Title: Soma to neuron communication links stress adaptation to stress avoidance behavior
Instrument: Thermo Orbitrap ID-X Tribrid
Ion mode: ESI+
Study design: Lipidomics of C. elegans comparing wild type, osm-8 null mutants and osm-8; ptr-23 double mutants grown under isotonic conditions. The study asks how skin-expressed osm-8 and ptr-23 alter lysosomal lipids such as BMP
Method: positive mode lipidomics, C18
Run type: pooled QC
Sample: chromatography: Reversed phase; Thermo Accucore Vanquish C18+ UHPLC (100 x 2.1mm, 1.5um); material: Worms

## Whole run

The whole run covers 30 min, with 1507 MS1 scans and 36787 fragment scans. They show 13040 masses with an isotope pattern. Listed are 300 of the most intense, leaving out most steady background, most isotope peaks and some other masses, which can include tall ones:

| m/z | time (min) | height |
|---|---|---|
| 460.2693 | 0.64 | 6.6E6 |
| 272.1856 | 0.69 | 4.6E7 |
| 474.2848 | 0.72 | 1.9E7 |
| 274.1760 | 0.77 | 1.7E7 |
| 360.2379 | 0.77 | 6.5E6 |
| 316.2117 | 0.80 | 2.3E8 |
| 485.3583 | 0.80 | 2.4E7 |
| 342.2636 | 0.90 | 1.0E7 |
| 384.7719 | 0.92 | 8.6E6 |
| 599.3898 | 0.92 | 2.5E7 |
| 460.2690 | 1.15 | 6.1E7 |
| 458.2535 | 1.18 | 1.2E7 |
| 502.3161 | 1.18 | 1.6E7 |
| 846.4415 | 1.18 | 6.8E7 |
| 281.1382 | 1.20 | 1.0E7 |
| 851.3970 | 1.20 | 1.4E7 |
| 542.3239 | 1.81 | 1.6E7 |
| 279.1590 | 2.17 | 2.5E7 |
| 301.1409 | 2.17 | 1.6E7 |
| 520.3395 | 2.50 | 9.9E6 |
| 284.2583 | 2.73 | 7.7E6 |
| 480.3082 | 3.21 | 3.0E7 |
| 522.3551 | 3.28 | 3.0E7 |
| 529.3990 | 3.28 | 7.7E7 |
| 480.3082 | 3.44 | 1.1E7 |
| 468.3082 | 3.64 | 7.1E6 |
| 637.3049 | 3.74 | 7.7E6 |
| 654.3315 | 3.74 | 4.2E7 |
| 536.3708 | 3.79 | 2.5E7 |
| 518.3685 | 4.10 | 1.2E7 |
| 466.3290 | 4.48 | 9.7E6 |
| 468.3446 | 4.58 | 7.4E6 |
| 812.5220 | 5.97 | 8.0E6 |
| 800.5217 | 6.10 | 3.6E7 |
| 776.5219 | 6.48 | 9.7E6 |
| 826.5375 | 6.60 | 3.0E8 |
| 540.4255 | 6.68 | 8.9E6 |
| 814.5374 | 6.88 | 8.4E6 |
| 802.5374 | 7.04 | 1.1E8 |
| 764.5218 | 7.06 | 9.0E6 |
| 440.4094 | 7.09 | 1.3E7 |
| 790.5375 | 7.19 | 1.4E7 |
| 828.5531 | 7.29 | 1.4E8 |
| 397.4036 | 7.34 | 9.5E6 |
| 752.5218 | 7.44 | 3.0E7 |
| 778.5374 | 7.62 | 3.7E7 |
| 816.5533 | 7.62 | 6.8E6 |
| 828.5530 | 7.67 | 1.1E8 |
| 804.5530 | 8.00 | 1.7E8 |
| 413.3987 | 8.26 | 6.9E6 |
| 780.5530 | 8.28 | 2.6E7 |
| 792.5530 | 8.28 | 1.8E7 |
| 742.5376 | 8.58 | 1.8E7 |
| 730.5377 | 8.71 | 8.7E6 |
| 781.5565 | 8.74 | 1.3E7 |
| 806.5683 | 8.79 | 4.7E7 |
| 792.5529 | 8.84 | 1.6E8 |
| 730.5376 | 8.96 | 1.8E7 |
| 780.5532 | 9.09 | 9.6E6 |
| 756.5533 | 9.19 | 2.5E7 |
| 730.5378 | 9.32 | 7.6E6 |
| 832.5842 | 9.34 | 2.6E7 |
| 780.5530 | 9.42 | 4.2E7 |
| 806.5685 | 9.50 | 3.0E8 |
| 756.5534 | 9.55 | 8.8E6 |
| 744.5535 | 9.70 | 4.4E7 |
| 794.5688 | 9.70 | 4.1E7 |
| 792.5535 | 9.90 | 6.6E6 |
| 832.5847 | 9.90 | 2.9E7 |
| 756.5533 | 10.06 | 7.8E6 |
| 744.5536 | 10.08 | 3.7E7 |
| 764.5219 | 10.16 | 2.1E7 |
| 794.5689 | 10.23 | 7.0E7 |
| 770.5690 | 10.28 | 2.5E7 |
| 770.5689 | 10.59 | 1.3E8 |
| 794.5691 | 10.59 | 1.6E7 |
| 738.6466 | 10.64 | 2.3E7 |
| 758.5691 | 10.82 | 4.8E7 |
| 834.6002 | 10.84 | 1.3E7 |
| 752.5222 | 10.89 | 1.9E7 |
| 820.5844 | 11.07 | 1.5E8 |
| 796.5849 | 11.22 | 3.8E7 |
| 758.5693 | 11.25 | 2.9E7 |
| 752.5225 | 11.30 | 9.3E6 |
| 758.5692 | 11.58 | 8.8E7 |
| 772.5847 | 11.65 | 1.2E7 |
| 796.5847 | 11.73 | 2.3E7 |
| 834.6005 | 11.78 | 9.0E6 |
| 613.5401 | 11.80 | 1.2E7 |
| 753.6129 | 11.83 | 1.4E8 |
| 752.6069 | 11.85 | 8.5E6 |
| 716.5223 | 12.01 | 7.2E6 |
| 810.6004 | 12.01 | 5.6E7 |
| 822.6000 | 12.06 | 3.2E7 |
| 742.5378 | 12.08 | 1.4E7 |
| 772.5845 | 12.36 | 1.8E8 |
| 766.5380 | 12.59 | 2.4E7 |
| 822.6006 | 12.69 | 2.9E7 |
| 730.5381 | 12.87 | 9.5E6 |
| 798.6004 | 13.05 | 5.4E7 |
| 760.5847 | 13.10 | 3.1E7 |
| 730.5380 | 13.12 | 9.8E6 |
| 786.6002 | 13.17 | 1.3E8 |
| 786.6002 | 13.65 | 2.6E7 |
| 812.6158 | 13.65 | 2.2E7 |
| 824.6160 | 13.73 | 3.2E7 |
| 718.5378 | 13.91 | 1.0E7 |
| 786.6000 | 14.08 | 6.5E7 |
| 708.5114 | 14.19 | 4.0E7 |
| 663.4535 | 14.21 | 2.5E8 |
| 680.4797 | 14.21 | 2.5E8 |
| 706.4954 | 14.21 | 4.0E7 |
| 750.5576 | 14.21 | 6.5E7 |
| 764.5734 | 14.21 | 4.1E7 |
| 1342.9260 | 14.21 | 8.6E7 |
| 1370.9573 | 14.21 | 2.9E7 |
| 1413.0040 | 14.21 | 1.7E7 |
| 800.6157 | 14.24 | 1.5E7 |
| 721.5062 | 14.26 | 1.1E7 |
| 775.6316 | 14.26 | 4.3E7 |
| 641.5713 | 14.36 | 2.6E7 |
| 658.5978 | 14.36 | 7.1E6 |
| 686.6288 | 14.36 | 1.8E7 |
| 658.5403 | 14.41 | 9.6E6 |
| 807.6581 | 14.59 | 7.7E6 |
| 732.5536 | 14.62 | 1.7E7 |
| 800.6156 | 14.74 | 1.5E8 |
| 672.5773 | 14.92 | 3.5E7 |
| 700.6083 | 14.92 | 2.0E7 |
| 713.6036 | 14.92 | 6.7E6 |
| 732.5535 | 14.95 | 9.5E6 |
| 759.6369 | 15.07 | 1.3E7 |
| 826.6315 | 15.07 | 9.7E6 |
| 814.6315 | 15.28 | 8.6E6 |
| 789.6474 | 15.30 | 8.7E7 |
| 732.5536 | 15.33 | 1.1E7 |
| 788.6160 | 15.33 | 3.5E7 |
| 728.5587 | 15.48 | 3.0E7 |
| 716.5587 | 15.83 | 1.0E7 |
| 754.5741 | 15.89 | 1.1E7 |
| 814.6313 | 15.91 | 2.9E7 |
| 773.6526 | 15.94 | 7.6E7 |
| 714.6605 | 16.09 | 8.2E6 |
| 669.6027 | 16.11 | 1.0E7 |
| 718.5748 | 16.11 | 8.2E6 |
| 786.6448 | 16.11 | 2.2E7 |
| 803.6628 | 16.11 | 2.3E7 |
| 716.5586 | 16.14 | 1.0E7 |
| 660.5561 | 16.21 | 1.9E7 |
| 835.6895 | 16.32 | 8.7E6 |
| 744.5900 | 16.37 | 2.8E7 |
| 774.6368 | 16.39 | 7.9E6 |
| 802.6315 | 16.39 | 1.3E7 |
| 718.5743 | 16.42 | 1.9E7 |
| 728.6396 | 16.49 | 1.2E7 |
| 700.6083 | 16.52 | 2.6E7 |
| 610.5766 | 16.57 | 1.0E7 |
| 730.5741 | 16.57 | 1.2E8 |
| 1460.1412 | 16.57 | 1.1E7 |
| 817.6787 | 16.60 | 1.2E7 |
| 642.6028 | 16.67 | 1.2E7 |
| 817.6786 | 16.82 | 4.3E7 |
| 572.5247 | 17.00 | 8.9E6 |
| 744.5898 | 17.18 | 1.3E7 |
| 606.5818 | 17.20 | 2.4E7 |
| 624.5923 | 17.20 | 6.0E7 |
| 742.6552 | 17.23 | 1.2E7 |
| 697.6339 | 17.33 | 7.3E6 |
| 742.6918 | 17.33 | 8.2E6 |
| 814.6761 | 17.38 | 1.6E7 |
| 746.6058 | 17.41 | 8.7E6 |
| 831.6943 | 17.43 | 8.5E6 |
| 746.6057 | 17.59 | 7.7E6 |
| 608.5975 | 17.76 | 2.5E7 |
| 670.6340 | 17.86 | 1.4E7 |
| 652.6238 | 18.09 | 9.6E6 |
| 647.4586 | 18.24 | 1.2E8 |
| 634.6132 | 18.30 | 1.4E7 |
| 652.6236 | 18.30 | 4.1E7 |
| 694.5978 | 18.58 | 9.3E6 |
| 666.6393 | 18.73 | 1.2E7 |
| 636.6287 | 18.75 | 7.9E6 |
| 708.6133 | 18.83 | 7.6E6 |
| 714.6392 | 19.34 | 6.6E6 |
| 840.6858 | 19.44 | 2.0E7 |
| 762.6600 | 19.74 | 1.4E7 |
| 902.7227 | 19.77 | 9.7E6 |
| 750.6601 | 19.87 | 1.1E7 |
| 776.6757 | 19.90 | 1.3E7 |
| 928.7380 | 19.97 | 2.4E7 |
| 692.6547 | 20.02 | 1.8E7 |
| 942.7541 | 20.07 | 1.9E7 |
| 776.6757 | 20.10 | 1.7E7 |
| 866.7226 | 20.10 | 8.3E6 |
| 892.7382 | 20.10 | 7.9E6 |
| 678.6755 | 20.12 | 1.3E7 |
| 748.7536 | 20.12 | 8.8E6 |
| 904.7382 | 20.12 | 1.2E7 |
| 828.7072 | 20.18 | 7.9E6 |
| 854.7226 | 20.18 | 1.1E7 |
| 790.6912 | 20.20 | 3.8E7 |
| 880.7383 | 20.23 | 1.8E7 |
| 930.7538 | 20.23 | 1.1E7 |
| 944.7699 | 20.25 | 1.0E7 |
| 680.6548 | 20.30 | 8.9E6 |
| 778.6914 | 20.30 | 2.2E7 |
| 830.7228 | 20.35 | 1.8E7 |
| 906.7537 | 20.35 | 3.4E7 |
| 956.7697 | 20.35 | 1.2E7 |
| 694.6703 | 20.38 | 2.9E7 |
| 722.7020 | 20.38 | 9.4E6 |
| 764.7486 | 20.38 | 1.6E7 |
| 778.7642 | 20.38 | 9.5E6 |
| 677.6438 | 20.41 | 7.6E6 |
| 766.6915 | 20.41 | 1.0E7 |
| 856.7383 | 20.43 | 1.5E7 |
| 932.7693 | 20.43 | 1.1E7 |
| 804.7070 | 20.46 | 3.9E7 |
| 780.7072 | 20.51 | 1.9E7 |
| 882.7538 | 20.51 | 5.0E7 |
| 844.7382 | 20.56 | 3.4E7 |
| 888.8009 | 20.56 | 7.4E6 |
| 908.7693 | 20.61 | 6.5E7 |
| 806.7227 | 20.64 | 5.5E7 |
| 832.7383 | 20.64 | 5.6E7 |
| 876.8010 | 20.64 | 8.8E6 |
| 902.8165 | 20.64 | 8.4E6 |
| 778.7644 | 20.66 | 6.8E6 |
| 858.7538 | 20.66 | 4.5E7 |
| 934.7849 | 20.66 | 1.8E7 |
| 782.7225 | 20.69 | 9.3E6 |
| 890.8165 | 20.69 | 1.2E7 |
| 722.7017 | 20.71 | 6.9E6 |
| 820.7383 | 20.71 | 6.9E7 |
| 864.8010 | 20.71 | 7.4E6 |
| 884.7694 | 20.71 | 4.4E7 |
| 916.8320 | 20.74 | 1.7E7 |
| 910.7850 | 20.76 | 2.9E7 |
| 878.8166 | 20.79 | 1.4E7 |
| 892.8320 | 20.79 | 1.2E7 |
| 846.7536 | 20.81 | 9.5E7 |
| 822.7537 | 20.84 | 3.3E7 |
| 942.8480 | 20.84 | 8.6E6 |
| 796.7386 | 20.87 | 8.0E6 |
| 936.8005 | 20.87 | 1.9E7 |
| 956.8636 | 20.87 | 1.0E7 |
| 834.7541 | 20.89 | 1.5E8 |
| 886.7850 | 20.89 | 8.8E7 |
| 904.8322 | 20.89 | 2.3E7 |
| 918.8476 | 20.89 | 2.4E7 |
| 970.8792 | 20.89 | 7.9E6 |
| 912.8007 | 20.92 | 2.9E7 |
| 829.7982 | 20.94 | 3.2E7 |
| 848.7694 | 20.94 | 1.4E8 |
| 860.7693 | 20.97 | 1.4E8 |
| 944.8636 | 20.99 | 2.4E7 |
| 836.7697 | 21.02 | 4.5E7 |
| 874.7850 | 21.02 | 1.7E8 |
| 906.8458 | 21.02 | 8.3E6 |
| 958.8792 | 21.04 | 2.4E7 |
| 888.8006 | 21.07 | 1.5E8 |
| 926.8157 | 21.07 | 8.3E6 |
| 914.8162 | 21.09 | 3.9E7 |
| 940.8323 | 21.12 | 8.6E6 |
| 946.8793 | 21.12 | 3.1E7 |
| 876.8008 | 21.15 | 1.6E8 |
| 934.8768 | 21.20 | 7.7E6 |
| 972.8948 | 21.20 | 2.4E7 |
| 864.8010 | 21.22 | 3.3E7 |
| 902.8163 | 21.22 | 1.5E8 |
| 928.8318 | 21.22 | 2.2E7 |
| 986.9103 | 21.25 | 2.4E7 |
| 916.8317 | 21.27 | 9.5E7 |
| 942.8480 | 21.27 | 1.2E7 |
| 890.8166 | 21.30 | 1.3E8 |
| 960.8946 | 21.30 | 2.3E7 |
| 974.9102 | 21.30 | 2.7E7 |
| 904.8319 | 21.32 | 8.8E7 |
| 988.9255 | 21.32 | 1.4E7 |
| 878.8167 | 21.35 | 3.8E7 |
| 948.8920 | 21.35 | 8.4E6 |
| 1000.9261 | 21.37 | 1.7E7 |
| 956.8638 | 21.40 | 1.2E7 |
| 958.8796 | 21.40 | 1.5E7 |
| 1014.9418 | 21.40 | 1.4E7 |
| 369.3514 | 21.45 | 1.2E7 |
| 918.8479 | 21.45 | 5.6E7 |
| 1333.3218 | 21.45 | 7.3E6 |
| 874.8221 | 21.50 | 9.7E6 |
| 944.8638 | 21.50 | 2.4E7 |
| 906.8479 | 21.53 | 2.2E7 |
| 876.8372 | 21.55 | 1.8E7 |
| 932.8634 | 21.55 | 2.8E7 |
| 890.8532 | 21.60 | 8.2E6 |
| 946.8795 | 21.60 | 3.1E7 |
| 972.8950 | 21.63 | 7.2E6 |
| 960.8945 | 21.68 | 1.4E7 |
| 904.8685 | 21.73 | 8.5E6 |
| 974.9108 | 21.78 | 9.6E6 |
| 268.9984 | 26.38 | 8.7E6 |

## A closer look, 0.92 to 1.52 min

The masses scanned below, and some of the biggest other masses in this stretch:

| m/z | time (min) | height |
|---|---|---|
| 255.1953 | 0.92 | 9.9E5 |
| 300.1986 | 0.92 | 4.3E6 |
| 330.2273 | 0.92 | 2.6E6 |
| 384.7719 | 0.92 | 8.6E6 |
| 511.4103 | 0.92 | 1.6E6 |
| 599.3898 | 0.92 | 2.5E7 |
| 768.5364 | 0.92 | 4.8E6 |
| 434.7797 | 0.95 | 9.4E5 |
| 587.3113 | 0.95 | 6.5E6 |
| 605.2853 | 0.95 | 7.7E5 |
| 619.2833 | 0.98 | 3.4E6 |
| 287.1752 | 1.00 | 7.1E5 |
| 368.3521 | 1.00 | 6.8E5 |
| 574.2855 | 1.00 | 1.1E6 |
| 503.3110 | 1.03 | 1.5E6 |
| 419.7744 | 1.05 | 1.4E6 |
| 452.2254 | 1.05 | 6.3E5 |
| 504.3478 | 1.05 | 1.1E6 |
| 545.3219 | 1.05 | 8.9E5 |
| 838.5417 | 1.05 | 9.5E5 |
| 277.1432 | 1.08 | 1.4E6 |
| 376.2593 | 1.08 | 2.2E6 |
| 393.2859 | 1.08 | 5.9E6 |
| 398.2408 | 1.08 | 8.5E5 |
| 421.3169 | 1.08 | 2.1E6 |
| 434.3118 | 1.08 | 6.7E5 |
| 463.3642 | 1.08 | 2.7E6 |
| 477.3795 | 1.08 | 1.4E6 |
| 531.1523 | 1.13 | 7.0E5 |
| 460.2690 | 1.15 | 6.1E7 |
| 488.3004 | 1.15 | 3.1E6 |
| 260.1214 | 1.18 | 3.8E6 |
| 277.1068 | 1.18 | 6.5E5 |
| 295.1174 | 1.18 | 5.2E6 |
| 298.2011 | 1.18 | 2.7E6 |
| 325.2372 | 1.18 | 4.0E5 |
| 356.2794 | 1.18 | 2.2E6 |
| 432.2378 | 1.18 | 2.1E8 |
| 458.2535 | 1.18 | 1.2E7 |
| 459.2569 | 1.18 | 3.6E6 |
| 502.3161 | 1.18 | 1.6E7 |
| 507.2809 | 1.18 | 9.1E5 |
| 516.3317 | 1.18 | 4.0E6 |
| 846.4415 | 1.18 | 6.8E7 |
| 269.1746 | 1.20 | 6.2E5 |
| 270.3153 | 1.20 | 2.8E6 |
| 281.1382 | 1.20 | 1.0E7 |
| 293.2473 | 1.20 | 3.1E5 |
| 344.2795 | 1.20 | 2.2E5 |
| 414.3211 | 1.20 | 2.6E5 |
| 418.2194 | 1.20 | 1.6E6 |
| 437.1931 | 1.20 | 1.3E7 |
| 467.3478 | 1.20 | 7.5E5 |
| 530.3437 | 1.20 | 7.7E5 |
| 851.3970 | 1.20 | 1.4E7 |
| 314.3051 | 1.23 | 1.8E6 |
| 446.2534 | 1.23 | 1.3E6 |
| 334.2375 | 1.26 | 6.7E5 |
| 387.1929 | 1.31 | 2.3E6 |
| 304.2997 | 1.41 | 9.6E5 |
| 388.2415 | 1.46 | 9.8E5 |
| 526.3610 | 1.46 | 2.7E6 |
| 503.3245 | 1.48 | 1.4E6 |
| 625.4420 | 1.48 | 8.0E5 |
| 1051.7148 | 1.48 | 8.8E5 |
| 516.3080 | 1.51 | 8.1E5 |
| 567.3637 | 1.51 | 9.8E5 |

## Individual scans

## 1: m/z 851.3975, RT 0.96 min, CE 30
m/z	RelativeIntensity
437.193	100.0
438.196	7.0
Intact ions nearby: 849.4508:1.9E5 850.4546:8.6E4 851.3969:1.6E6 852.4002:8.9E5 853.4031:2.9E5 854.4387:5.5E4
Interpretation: Ion formula probably C48H60NaO12+. (p = 0.73).
Peak formulas, by exact mass: 437.193: C24H30NaO6+

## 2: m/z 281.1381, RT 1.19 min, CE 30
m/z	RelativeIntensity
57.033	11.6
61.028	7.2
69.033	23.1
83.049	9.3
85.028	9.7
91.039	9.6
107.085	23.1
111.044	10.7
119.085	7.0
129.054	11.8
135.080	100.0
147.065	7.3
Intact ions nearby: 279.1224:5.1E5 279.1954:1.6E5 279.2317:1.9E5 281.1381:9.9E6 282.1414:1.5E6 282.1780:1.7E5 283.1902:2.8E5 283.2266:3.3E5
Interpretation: Composition C15H21O5+; not identified further. (p = 1.00).
Chance of each structure for C15H22O6 [M+H-H2O]+: Cc1ccc(C2OC(CO)C(O)C(C(O)CO)O2)cc1C (27%); Cc1ccc(C2OCC(O)C(C(O)C(O)CO)O2)cc1C (9%); Cc1ccc(C2OCC(O)C(C(O)C(O)CO)O2)c(C)c1 (7%); something else (57%)
Peak formulas, by exact mass: 57.033: C3H5O+; 61.028: C2H5O2+; 69.033: C4H5O+; 83.049: C5H7O+ (C10H14O4 lost); 85.028: C4H5O2+ (C11H16O3 lost); 91.039: C3H7O3+ (C12H14O2 lost); 107.085: C8H11+ (C7H10O5 lost); 111.044: C6H7O2+ (C9H14O3 lost); 119.085: C9H11+ (C6H10O5 lost); 129.054: C6H9O3+ (C9H12O2 lost); 135.080: C9H11O+ (C6H10O4 lost); 147.065: C6H11O4+ (C9H10O lost)

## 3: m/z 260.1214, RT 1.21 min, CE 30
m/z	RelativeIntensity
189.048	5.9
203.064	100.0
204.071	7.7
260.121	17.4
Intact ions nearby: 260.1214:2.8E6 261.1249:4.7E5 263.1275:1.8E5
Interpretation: Formula only (level 4): C14H17N3S, [M+H]+.
Peak formulas, by exact mass: 189.048: C10H9N2S+ (C4H9N lost); 203.064: C11H11N2S+ (C3H7N lost); 260.121: C14H18N3S+ precursor

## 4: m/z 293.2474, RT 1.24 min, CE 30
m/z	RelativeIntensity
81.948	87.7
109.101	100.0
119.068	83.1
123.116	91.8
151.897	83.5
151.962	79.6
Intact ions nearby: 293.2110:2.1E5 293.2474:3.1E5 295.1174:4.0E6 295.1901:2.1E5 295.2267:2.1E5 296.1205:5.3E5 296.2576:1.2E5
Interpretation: Ion formula probably C19H33O2+. Much of the strong signal is not assigned to this ion.

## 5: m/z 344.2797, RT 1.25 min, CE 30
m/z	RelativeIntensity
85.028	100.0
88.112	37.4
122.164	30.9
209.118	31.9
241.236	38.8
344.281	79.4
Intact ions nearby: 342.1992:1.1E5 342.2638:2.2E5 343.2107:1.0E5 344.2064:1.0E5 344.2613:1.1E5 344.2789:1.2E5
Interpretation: Ion formula probably C19H38NO4+. A better scan would help confirm this. (p = 0.88) The spectrum may be mixed.
Peak formulas, by exact mass: 85.028: C4H5O2+; 88.112: C5H14N+; 344.281: C19H38NO4+ precursor

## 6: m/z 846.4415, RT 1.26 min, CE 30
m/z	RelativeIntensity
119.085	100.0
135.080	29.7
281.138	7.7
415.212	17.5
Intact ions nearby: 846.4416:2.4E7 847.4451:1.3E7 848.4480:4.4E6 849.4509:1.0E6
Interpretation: Ion formula probably C48H64NO12+. Another ion of the same compound would help confirm this. (p = 0.69).
Peak formulas, by exact mass: 119.085: C9H11+; 135.080: C9H11O+; 281.138: C15H21O5+; 415.212: C24H31O6+

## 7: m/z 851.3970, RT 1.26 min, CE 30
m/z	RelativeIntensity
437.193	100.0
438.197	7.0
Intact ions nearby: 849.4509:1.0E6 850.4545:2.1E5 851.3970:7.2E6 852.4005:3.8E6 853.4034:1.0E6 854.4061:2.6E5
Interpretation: Ion formula probably C48H60NaO12+. (p = 0.62).
Peak formulas, by exact mass: 437.193: C24H30NaO6+

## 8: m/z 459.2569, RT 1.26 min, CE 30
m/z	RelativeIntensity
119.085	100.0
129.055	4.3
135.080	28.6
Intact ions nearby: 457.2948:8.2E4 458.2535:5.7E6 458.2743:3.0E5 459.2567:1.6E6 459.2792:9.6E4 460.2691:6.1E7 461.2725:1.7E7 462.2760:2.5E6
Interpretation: Fragments with one fitting formula: 135.080 C9H11O+, 119.085 C9H11+.

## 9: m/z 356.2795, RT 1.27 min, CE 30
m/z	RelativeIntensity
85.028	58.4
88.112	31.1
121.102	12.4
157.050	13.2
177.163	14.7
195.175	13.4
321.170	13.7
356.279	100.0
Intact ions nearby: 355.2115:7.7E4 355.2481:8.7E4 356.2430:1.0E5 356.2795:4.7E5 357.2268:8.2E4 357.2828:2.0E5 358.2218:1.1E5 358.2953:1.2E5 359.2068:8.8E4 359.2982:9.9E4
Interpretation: A weak lead: CAR 13:1, C20H38NO4, [M]+. (p = 0.55).
Peak formulas, by exact mass: 85.028: C4H5O2+; 88.112: C5H14N+; 121.102: C9H13+; 177.163: C13H21+ (C7H17NO4 lost); 195.175: C13H23O+ (C7H15NO3 lost); 356.279: C20H38NO4+ precursor

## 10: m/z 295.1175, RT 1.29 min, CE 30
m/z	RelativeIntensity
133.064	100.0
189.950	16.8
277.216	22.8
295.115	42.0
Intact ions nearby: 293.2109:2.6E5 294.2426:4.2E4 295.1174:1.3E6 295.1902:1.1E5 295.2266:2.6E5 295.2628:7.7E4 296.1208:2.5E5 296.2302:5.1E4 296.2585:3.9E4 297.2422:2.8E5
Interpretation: Composition C15H19O6+; not identified further. A better scan would help confirm this. (p = 0.97).
Peak formulas, by exact mass: 133.064: C9H9O+ (C6H10O5 lost); 295.115: C15H19O6+ precursor

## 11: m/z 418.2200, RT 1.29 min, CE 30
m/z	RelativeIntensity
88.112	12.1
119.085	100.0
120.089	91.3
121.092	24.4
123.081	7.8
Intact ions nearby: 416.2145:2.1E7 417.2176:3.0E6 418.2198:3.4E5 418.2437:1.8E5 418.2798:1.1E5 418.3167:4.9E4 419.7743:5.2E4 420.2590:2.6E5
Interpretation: Fragments with one fitting formula: 119.085 C9H11+, 88.112 C5H14N+. The spectrum may be mixed.

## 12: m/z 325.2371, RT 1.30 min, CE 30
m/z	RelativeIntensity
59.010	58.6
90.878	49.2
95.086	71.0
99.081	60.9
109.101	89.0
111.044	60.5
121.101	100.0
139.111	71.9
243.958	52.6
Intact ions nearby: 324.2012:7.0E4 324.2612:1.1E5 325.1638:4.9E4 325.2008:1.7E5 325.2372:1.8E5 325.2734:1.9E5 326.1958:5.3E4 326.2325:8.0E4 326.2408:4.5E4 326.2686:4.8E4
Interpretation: Ion formula probably C19H33O4+. A better scan would help confirm this. (p = 0.71) The spectrum may be mixed.
Peak formulas, by exact mass: 95.086: C7H11+; 99.081: C6H11O+; 109.101: C8H13+; 111.044: C6H7O2+; 121.101: C9H13+; 139.111: C9H15O+ (C10H18O3 lost)

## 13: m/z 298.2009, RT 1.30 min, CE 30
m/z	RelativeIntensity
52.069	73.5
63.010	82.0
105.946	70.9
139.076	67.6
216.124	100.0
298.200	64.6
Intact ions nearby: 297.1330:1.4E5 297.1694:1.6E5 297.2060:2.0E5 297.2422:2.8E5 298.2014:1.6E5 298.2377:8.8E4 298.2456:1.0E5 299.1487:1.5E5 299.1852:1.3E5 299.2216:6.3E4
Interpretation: Composition C16H28NO4+; not identified further. A better scan would help confirm this. The spectrum may be mixed.

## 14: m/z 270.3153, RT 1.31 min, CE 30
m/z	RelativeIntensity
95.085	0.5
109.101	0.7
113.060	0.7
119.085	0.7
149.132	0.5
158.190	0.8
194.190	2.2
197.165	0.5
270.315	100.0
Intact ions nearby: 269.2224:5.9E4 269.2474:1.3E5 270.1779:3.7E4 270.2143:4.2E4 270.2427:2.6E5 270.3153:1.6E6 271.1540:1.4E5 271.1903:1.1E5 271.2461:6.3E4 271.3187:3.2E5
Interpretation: Ion formula probably C18H40N+. A better scan would help confirm this.

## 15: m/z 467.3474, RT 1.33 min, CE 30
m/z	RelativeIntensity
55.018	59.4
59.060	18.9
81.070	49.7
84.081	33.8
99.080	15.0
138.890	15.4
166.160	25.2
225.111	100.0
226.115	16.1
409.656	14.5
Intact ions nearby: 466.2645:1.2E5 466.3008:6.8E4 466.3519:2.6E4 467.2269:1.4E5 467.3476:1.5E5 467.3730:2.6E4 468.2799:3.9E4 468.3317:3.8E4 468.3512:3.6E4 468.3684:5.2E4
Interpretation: Candidate ion formulas, none certain: C26H47N2O5+ 0.85. If C26H47N2O5+: assigned product ions: 225.111 C12H17O4+, 166.160 C11H20N+, 99.080 C6H11O+, 84.081 C5H10N+, 81.070 C6H9+, 59.060 C2H7N2+, 55.018 C3H3O+. The spectrum may be mixed.

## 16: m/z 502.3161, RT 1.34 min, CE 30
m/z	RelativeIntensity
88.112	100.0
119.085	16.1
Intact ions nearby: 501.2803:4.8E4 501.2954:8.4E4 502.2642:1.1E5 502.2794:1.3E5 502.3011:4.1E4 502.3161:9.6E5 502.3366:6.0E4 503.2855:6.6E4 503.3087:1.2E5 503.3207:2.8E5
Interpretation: Fragments with one fitting formula: 119.085 C9H11+, 88.112 C5H14N+.

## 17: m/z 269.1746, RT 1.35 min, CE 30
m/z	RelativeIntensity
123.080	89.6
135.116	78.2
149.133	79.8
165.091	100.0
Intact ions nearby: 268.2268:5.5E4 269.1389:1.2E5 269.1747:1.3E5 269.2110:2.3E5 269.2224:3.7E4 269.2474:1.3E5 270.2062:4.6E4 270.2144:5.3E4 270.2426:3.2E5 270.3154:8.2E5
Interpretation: Composition C15H25O4+; not identified further. (p = 0.94).
Chance of each structure for C15H24O4 [M+H]+: methyl 3-acetyloxy-6-methylundeca-6,10-dienoate, C=CCCC=C(C)CCC(CC(=O)OC)OC(C)=O (9%); Peribysin B, CC1CCCC2CC3OCC(O)(CO)C34OC4C12C (4%); COC(=O)CC(=O)CCC=C(C)CCC1OC1(C)C (3%); something else (84%)
Peak formulas, by exact mass: 123.080: C8H11O+ (C7H14O3 lost); 149.133: C11H17+ (C4H8O4 lost); 165.091: C10H13O2+ (C5H12O2 lost)

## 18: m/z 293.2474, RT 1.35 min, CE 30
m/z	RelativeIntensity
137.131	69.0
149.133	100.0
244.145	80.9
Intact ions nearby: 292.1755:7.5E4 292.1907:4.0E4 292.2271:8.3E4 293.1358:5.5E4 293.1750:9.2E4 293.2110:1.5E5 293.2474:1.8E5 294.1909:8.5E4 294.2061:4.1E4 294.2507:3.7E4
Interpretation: Composition C19H33O2+; not identified further. (p = 0.90).
Peak formulas, by exact mass: 137.131: C10H17+ (C9H16O2 lost); 149.133: C11H17+ (C8H16O2 lost)

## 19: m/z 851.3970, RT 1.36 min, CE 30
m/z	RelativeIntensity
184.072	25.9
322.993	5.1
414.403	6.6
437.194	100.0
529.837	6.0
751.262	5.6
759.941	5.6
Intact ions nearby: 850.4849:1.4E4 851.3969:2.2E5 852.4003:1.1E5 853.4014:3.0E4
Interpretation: Ion formula probably C48H60NaO12+. Another ion of the same compound would help confirm this. (p = 0.62)

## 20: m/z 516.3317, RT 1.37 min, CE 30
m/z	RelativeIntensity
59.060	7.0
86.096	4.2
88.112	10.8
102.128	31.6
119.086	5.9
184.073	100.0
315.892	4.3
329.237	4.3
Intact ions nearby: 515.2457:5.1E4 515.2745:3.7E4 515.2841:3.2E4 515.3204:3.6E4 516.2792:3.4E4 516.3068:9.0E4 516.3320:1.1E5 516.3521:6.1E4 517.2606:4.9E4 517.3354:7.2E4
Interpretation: Fragments with one fitting formula: 119.086 C9H11+, 102.128 C6H16N+, 88.112 C5H14N+, 59.060 C2H7N2+. The spectrum may be mixed.

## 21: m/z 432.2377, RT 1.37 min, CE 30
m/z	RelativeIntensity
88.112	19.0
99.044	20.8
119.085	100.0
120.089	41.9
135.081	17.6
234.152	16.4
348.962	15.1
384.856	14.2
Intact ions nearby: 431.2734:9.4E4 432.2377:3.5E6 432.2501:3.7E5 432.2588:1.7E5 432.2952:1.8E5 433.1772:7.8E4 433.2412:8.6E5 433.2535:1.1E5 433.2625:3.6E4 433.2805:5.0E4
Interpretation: Composition C24H34NO6+; not identified further. (p = 0.94).
Peak formulas, by exact mass: 88.112: C5H14N+; 99.044: C5H7O2+; 119.085: C9H11+; 135.081: C9H11O+

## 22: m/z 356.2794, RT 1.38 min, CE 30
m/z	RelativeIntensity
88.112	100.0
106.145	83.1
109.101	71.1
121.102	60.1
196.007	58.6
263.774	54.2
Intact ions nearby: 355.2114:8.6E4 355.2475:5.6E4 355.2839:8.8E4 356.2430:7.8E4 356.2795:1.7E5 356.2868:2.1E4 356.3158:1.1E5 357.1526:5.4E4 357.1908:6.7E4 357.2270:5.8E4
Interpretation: Ion formula probably C20H38NO4+. (p = 0.86) The spectrum may be mixed.
Peak formulas, by exact mass: 88.112: C5H14N+; 109.101: C8H13+; 121.102: C9H13+

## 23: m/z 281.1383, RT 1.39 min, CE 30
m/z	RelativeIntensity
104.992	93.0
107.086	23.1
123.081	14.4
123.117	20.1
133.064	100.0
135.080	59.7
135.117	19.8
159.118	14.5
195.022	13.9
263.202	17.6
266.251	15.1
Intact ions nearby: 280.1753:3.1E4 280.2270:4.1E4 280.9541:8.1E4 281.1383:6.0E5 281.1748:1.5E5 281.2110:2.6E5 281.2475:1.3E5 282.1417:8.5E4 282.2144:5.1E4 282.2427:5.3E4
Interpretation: Ion formula probably C15H21O5+. (p = 0.81) The spectrum may be mixed.
Chance of each structure for C15H20O5 [M+H]+: Phaseic acid, CC(C=CC1(O)C2(C)COC1(C)CC(=O)C2)=CC(=O)O (20%); something else (80%)
Peak formulas, by exact mass: 107.086: C8H11+ (C7H10O5 lost); 123.081: C8H11O+ (C7H10O4 lost); 123.117: C9H15+ (C6H6O5 lost); 133.064: C9H9O+ (C6H12O4 lost); 135.080: C9H11O+ (C6H10O4 lost); 135.117: C10H15+ (C5H6O5 lost)

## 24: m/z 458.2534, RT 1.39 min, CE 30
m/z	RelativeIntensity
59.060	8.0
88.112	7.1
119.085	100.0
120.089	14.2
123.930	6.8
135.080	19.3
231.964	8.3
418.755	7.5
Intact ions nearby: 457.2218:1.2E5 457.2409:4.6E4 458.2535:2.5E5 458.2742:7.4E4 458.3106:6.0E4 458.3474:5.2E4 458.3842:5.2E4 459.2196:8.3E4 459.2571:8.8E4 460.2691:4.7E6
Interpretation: Candidate ion formulas, none certain: C26H36NO6+ 0.46. Fragments with one fitting formula: 135.080 C9H11O+, 119.085 C9H11+, 88.112 C5H14N+, 59.060 C2H7N2+. The spectrum may be mixed.

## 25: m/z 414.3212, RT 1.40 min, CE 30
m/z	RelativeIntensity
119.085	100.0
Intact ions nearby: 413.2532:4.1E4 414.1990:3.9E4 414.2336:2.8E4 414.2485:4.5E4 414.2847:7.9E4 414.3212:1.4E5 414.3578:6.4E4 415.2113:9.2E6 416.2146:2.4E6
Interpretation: Ion formula probably C23H44NO5+. (p = 0.51) The spectrum may be mixed.
Peak formulas, by exact mass: 119.085: C9H11+

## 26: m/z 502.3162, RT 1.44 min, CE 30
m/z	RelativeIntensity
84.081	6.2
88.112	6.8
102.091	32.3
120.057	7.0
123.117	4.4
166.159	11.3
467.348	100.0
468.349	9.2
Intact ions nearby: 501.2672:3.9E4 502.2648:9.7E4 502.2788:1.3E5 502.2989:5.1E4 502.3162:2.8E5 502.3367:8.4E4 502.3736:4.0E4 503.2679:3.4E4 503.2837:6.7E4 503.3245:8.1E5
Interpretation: Fragments with one fitting formula: 166.159 C11H20N+, 102.091 C5H12NO+, 88.112 C5H14N+, 84.081 C5H10N+. The spectrum may be mixed.

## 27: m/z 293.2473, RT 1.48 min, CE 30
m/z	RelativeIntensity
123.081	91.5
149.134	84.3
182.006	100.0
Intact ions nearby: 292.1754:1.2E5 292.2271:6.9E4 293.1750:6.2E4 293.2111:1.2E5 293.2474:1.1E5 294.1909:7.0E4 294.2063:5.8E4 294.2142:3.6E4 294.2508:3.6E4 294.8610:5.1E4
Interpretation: Ion formula probably C19H33O2+. A better scan would help confirm this. The spectrum may be mixed.

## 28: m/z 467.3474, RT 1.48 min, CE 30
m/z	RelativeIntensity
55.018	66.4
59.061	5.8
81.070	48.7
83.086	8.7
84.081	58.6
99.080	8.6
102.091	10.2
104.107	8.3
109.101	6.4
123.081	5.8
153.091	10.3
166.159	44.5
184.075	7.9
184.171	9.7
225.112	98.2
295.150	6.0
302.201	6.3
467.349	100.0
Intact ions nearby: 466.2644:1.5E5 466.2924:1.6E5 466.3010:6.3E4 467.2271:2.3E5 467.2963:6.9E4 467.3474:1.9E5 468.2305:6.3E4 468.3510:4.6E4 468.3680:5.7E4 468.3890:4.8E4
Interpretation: Ion formula probably C26H47N2O5+. Another ion of the same compound would help confirm this. (p = 0.66) The spectrum may be mixed.
Peak formulas, by exact mass: 55.018: C3H3O+; 59.061: C2H7N2+; 81.070: C6H9+; 83.086: C6H11+; 84.081: C5H10N+; 99.080: C6H11O+; 102.091: C5H12NO+; 104.107: C5H14NO+; 109.101: C8H13+; 153.091: C9H13O2+; 166.159: C11H20N+; 184.075: C12H10NO+; 225.112: C12H17O4+; 467.349: C26H47N2O5+ precursor

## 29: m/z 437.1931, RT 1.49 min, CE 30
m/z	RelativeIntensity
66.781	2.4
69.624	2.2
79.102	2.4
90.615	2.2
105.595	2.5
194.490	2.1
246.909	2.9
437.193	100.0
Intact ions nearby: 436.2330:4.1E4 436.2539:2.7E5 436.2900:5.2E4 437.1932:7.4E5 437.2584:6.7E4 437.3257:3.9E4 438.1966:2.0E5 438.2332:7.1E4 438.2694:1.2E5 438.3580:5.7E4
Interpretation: This mass peaks at the same time as that of scan 1, whose fragments include this mass, so it may be a piece broken off in the ion source. Going by this scan only: Ion formula probably C24H30NaO6+. A better scan would help confirm this.

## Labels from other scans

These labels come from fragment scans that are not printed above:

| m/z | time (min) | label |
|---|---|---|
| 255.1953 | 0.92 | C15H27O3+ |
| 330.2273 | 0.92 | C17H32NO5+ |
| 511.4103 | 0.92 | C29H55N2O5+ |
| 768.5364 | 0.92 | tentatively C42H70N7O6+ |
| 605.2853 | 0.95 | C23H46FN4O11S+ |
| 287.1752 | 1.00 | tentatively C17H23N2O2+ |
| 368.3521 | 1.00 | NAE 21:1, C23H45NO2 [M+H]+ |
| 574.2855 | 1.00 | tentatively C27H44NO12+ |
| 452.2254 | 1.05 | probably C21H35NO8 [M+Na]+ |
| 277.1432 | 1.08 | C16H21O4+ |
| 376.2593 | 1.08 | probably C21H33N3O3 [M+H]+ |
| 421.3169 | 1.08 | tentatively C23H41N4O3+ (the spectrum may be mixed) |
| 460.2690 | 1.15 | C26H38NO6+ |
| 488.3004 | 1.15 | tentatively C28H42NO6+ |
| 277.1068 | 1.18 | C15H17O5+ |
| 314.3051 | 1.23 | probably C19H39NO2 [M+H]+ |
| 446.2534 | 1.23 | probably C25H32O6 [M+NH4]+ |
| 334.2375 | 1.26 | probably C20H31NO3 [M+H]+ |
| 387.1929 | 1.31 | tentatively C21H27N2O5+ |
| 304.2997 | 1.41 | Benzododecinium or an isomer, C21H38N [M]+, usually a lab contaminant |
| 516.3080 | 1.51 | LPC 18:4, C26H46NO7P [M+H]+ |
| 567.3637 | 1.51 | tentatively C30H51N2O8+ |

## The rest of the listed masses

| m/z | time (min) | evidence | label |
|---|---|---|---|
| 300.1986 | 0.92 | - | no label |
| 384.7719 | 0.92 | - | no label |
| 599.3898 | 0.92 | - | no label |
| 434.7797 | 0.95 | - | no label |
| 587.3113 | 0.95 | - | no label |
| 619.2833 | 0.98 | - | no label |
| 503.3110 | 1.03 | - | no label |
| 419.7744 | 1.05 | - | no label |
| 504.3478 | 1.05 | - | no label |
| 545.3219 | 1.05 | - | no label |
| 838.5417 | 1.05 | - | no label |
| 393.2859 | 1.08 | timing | probably [M+NH4]+ of the molecule that gives 376.2593 (C21H33N3O3) |
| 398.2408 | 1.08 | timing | probably [M+Na]+ of the molecule that gives 376.2593 (C21H33N3O3) |
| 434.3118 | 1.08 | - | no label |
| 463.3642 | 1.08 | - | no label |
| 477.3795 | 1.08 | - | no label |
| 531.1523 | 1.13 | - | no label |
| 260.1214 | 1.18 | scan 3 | probably C14H17N3S [M+H]+ |
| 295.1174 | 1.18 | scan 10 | probably C15H19O6+ |
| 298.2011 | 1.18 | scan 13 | probably C16H28NO4+ (the spectrum may be mixed) |
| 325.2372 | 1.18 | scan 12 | tentatively C19H33O4+ (the spectrum may be mixed) |
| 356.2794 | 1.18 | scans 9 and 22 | tentatively CAR 13:1, C20H38NO4 [M]+ |
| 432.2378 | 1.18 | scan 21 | C24H34NO6+, which with 437.1931, 851.3970 and 846.4415 fits [M+NH4]+ of C24H30O6 |
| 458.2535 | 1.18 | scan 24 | no label |
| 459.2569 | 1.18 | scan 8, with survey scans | probably an isotope peak of 458.2535 |
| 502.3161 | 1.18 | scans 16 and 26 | no label |
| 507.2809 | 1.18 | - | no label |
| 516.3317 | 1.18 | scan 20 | no label |
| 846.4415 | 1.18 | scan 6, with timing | probably [2M+NH4]+ of the molecule that gives 432.2378 (C24H30O6) |
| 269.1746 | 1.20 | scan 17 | C15H25O4+ |
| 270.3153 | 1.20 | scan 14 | tentatively C18H40N+ |
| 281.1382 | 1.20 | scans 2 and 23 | C15H21O5+ |
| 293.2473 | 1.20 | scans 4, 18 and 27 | tentatively C19H33O2+ (the spectrum may be mixed) |
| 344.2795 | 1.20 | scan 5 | tentatively C19H38NO4+ (the spectrum may be mixed) |
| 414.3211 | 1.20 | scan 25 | tentatively C23H44NO5+ (the spectrum may be mixed) |
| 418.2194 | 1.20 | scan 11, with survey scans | probably an isotope peak of 415.2113 |
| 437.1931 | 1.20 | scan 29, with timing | probably [M+Na]+ of the molecule that gives 432.2378 (C24H30O6) |
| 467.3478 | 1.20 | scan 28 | tentatively C26H47N2O5+ (the spectrum may be mixed) |
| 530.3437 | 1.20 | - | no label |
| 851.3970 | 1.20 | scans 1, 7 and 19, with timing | probably [2M+Na]+ of the molecule that gives 432.2378 (C24H30O6) |
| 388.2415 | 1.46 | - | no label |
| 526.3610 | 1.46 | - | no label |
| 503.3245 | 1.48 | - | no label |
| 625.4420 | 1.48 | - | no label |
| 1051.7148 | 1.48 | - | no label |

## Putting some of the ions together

- At 1.08 min, 3 masses probably come from one molecule, C21H33N3O3: 376.2593 [M+H]+, 398.2408 [M+Na]+ and 393.2859 [M+NH4]+.
- At 1.18 min, 4 masses probably come from one molecule, C24H30O6: 432.2378 [M+NH4]+, 437.1931 [M+Na]+, 851.3970 [2M+Na]+ and 846.4415 [2M+NH4]+.